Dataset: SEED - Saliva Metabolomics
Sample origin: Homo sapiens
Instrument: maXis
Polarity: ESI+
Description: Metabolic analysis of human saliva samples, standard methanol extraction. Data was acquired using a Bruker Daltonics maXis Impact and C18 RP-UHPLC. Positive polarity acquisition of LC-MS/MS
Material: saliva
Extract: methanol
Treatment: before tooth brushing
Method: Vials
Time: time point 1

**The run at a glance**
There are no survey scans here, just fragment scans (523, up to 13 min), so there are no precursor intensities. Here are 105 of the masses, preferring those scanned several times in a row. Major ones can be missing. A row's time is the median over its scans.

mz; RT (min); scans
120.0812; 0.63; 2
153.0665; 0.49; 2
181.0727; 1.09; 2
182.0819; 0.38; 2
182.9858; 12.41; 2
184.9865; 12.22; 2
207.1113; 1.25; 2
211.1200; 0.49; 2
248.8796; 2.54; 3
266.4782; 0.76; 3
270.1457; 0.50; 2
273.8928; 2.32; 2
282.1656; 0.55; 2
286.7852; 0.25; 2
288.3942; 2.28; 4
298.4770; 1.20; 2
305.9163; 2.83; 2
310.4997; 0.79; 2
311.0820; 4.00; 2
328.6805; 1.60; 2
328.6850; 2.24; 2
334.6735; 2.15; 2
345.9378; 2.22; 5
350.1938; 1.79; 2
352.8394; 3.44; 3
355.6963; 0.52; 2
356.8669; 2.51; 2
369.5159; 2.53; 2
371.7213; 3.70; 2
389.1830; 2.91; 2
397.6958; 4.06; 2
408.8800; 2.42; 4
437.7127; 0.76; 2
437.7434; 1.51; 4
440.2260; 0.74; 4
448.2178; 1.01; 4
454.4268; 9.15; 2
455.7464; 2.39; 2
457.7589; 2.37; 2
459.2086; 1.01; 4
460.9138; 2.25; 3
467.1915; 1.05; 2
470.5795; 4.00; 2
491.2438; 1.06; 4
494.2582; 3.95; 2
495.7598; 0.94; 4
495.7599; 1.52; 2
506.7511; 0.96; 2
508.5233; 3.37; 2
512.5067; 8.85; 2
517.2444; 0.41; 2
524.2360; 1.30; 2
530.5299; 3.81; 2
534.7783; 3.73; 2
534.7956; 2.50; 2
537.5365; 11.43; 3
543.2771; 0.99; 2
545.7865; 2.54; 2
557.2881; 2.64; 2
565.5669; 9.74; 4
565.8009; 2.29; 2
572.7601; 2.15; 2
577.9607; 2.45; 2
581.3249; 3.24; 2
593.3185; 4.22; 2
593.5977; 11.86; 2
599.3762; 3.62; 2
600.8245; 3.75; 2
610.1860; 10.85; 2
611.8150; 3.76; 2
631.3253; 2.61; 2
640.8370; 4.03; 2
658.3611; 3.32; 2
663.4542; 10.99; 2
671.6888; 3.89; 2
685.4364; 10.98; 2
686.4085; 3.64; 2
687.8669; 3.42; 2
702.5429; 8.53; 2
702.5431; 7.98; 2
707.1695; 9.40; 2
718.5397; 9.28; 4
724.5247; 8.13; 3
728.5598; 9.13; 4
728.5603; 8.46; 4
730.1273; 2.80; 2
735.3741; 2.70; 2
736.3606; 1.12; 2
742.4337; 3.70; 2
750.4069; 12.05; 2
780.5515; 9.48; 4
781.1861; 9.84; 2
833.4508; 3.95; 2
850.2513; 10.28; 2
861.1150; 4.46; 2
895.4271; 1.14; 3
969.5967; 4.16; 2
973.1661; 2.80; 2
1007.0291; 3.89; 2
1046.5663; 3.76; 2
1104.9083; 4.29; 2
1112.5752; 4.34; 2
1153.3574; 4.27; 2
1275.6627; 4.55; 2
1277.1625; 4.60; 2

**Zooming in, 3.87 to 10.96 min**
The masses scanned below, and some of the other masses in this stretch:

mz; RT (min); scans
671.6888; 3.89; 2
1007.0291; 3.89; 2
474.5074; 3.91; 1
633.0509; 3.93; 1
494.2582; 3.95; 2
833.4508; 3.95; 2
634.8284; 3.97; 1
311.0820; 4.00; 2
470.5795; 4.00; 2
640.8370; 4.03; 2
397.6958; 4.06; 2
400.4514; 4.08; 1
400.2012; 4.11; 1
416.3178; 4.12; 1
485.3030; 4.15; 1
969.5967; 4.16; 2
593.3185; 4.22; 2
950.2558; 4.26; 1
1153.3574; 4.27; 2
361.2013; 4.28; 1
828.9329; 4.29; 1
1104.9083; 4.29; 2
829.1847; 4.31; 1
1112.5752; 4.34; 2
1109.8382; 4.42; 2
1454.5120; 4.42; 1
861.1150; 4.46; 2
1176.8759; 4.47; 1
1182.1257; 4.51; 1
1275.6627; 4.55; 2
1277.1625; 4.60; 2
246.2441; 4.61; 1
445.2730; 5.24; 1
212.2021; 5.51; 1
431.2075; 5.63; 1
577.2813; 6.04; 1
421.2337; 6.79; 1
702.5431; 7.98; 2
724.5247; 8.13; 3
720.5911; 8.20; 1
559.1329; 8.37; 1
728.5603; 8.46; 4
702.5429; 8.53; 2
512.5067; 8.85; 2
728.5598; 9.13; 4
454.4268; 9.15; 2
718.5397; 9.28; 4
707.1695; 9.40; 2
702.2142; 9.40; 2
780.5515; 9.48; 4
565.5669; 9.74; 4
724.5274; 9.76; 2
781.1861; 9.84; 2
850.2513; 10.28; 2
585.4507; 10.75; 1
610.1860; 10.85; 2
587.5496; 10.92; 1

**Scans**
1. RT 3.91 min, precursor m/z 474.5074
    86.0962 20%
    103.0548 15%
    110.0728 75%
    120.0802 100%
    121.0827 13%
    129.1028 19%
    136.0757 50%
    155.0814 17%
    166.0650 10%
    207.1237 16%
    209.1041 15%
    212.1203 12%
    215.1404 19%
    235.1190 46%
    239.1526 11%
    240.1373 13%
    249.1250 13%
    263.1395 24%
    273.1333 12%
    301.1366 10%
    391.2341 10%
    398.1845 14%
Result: By mass alone: 129.1028 C6H13N2O+, 120.0802 C8H10N+, 103.0548 C8H7+, 86.0962 C5H12N+. No confident formula. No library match.

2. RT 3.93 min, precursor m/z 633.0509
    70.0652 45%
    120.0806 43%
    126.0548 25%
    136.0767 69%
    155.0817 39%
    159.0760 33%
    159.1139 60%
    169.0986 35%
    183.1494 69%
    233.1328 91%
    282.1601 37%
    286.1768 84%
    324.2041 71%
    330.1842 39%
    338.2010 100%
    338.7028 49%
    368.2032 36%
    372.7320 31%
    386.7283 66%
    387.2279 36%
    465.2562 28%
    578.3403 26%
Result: By mass alone: 136.0767 C8H10NO+, 120.0806 C8H10N+, 70.0652 C4H8N+. No confident formula. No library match.

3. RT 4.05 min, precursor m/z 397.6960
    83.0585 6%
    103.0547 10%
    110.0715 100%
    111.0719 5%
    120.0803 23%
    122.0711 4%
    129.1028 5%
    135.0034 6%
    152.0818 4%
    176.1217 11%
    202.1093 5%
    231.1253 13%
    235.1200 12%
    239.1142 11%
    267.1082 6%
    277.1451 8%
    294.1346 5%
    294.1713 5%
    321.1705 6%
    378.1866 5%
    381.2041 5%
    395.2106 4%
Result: By mass alone: 120.0803 C8H10N+, 110.0715 C5H8N3+, 103.0547 C8H7+. No confident formula. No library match.

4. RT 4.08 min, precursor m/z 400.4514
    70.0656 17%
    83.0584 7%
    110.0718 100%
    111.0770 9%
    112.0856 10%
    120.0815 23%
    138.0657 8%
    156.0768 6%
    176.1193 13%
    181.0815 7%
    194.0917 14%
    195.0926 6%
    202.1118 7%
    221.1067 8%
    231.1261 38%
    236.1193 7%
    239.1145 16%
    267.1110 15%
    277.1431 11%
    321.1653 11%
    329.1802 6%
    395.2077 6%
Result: By mass alone: 156.0768 C6H10N3O2+, 138.0657 C6H8N3O+, 120.0815 C8H10N+, 70.0656 C4H8N+. No confident formula. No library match.

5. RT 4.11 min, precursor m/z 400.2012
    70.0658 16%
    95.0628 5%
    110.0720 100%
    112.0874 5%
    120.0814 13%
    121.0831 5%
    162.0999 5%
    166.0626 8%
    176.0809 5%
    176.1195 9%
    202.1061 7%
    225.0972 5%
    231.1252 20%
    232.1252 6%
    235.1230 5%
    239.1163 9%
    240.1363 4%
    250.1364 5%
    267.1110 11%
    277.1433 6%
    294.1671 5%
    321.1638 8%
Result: By mass alone: 120.0814 C8H10N+, 70.0658 C4H8N+. No confident formula. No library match.

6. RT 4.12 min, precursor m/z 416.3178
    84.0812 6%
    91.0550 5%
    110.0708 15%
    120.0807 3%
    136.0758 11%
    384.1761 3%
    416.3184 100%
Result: Tentative composition C26H42NO3+.
Chance of each structure: CCCCCCCCCCCCCC=CC1NC(=O)OC1COCc1ccccc1 as [M+H]+ (0.11) | 2-(heptadecanoylamino)-3-(4-hydroxyphenyl)propanoic acid, CCCCCCCCCCCCCCCCC(=O)NC(Cc1ccc(O)cc1)C(=O)O as [M+H-H2O]+ (0.06) | other (0.83)
Peaks: 416.3184 C26H42NO3+ precursor | 136.0758 C8H10NO+ | 120.0807 C8H10N+ | 91.0550 C7H7+ | 84.0812 C5H10N+

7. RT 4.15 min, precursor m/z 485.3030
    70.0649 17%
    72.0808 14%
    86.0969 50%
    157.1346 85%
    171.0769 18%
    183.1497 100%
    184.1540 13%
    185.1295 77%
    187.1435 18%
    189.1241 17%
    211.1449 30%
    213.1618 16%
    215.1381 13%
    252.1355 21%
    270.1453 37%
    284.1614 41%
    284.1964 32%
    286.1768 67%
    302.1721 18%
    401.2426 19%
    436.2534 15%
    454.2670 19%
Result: By mass alone: 171.0769 C7H11N2O3+, 157.1346 C8H17N2O+, 86.0969 C5H12N+, 72.0808 C4H10N+, 70.0649 C4H8N+. No confident formula. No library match.

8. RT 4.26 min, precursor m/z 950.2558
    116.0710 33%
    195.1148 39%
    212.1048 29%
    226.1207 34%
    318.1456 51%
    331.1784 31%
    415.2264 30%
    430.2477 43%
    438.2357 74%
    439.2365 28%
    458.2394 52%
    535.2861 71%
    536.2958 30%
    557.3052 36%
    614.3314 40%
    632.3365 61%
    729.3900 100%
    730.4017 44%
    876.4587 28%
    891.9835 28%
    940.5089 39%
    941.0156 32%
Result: By mass alone: 116.0710 C5H10NO2+. No confident formula. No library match.

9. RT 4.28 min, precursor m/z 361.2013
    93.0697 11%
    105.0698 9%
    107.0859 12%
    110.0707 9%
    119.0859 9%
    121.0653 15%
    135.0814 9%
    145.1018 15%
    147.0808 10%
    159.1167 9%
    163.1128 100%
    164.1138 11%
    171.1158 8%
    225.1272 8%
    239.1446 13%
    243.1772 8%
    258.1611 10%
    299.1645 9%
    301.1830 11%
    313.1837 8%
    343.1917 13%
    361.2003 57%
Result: Level 3: C21H28O5 | [M+H]+ | Cortisone or isomer | CC12CCC(=O)C=C1CCC1C2C(=O)CC2(C)C1CCC2(O)C(=O)CO.
Peaks: 361.2003 C21H29O5+ precursor | 343.1917 C21H27O4+ (H2O lost) | 299.1645 C19H23O3+ (C2H6O2 lost) | 258.1611 C17H22O2+• | 239.1446 C17H19O+ | 225.1272 C16H17O+ | 163.1128 C11H15O+ | 147.0808 C10H11O+ | 145.1018 C11H13+ | 135.0814 C9H11O+ | 121.0653 C8H9O+ | 119.0859 C9H11+

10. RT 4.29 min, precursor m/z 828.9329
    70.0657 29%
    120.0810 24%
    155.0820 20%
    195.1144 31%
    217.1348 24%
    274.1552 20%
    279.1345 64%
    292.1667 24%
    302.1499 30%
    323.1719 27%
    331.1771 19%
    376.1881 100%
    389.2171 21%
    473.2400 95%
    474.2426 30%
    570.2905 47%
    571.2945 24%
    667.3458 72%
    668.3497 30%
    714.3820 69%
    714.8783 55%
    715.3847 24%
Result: By mass alone: 120.0810 C8H10N+, 70.0657 C4H8N+. No confident formula. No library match.

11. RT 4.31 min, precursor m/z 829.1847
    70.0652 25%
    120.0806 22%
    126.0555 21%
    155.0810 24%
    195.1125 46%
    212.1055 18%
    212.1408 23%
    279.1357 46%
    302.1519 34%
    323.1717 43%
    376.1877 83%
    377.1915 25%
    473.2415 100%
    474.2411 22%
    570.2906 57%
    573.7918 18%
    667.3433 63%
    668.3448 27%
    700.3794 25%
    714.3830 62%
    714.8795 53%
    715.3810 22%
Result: By mass alone: 126.0555 C6H8NO2+, 120.0806 C8H10N+, 70.0652 C4H8N+. No confident formula. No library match.

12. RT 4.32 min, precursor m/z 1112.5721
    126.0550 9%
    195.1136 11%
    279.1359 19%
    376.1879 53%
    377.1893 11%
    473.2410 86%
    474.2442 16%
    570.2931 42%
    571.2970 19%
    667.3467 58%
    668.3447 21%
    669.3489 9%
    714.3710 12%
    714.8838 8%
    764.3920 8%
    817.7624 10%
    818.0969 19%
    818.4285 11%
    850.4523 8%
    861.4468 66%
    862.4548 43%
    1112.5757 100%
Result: No confident formula. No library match.

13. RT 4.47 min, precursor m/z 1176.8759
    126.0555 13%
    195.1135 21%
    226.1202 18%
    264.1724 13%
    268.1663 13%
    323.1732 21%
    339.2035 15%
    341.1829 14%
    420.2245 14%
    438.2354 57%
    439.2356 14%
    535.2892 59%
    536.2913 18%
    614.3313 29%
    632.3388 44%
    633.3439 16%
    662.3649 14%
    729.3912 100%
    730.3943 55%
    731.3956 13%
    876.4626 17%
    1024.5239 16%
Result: By mass alone: 126.0555 C6H8NO2+. No confident formula. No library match.

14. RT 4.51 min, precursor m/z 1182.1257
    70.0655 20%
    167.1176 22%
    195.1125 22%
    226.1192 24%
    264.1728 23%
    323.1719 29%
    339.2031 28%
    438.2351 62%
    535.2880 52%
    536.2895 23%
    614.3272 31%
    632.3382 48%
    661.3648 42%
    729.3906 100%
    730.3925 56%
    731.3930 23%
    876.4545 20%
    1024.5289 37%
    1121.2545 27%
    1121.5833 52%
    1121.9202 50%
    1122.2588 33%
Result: By mass alone: 70.0655 C4H8N+. No confident formula. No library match.

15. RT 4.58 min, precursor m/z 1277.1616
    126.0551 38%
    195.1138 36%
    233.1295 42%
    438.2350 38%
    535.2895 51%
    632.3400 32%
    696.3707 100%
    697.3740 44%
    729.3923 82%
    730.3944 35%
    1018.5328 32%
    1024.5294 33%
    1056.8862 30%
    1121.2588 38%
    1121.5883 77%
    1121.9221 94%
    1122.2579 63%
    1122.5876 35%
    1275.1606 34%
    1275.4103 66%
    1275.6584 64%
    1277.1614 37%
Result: No confident formula. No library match.

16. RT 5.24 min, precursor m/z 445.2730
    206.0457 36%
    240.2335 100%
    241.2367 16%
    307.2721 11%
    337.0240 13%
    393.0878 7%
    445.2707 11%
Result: [M+Na]+ of C20H42N2O5S; probably CCCCCCCCCCCC(=O)NCCC[N+](C)(C)CC(O)CS(=O)(=O)[O-] or a near isomer.
Peaks: 445.2707 C20H42N2NaO5S+ precursor | 307.2721 C17H36N2NaO+ | 240.2335 C15H30NO+

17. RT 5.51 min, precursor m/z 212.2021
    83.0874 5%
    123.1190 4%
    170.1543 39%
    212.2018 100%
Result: C13H26NO+; most likely C13H25NO as [M+H]+. No structure assigned.
Chance of each structure for C13H25NO [M+H]+: N-Ethyl-4-menthane-3-carboxamide, CCNC(=O)C1CC(C)CCC1C(C)C (0.44) | other (0.56)
Peaks: 212.2018 C13H26NO+ precursor | 170.1543 C10H20NO+ (C3H6 lost)

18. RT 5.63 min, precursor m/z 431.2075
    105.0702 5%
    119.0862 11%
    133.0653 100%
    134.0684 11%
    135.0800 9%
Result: C24H31O7+; most likely C24H30O7 as [M+H]+. No structure assigned.
Peaks: 135.0800 C9H11O+ | 133.0653 C9H9O+ | 119.0862 C9H11+ | 105.0702 C8H9+

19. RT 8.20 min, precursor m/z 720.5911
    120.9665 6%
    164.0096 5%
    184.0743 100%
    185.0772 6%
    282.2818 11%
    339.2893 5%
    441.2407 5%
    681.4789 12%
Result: Lipid: PC O-32:0 (C40H82NO7P, [M+H]+).
Peaks: 339.2893 C21H39O3+ | 184.0743 C5H15NO4P+

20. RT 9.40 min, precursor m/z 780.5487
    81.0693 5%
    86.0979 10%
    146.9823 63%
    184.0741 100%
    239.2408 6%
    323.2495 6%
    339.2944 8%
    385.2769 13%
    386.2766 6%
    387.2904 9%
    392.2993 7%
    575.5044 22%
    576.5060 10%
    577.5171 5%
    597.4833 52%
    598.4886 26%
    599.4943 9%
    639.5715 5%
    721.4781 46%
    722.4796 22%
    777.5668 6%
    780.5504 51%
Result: Composition C42H80NNaO8P+; not identified further.
Peaks: 780.5504 C42H80NNaO8P+ precursor | 721.4781 C39H71NaO8P+ (C3H9N lost) | 639.5715 C41H76NaO3+ | 577.5171 C35H70NaO4+ | 146.9823 C2H5NaO4P+ | 81.0693 C6H9+

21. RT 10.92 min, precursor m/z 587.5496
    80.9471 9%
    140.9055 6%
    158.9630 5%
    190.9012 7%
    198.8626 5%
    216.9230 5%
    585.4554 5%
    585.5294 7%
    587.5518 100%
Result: Likely inorganic or metal-containing ion.

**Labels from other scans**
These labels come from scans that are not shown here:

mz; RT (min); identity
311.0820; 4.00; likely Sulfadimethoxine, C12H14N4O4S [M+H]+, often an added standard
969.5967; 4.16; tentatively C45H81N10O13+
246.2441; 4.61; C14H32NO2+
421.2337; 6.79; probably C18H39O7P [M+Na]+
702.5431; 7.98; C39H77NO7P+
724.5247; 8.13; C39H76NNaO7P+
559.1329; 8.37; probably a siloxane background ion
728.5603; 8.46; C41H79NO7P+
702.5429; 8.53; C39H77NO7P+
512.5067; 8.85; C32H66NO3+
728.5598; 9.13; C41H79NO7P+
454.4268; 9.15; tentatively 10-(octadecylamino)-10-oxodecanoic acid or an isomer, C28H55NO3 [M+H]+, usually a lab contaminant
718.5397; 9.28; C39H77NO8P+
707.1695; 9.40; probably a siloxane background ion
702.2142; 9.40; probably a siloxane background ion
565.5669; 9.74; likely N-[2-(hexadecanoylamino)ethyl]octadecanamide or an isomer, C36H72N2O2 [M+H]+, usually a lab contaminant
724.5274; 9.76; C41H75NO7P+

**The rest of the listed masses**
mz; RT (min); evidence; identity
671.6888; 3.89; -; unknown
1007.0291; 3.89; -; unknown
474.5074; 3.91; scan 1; unknown
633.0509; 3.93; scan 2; unknown
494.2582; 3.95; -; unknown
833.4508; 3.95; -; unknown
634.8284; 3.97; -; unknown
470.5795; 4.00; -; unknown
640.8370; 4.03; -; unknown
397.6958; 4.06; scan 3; unknown
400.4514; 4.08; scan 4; unknown
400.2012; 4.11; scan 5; unknown
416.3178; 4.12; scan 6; tentatively C26H42NO3+
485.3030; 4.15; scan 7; unknown
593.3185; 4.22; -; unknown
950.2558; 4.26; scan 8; unknown
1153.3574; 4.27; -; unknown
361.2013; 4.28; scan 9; tentatively Cortisone or an isomer, C21H28O5 [M+H]+
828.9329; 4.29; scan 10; unknown
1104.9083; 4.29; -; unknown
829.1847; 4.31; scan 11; unknown
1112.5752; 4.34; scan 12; unknown
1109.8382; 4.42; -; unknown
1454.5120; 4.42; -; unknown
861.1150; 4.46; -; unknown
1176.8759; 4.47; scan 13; unknown
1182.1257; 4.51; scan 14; unknown
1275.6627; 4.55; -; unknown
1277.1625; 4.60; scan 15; unknown
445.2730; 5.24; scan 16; likely CCCCCCCCCCCC(=O)NCCC[N+](C)(C)CC(O)CS(=O)(=O)[O-] or an isomer, C20H42N2O5S [M+Na]+, usually a lab contaminant
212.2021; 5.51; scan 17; probably C13H25NO [M+H]+
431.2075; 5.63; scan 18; probably C24H30O7 [M+H]+
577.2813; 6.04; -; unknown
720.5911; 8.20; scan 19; PC O-32:0, C40H82NO7P [M+H]+
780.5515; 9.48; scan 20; C42H80NNaO8P+
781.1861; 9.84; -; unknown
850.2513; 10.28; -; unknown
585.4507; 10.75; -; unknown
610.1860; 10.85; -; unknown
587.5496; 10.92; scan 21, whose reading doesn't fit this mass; unknown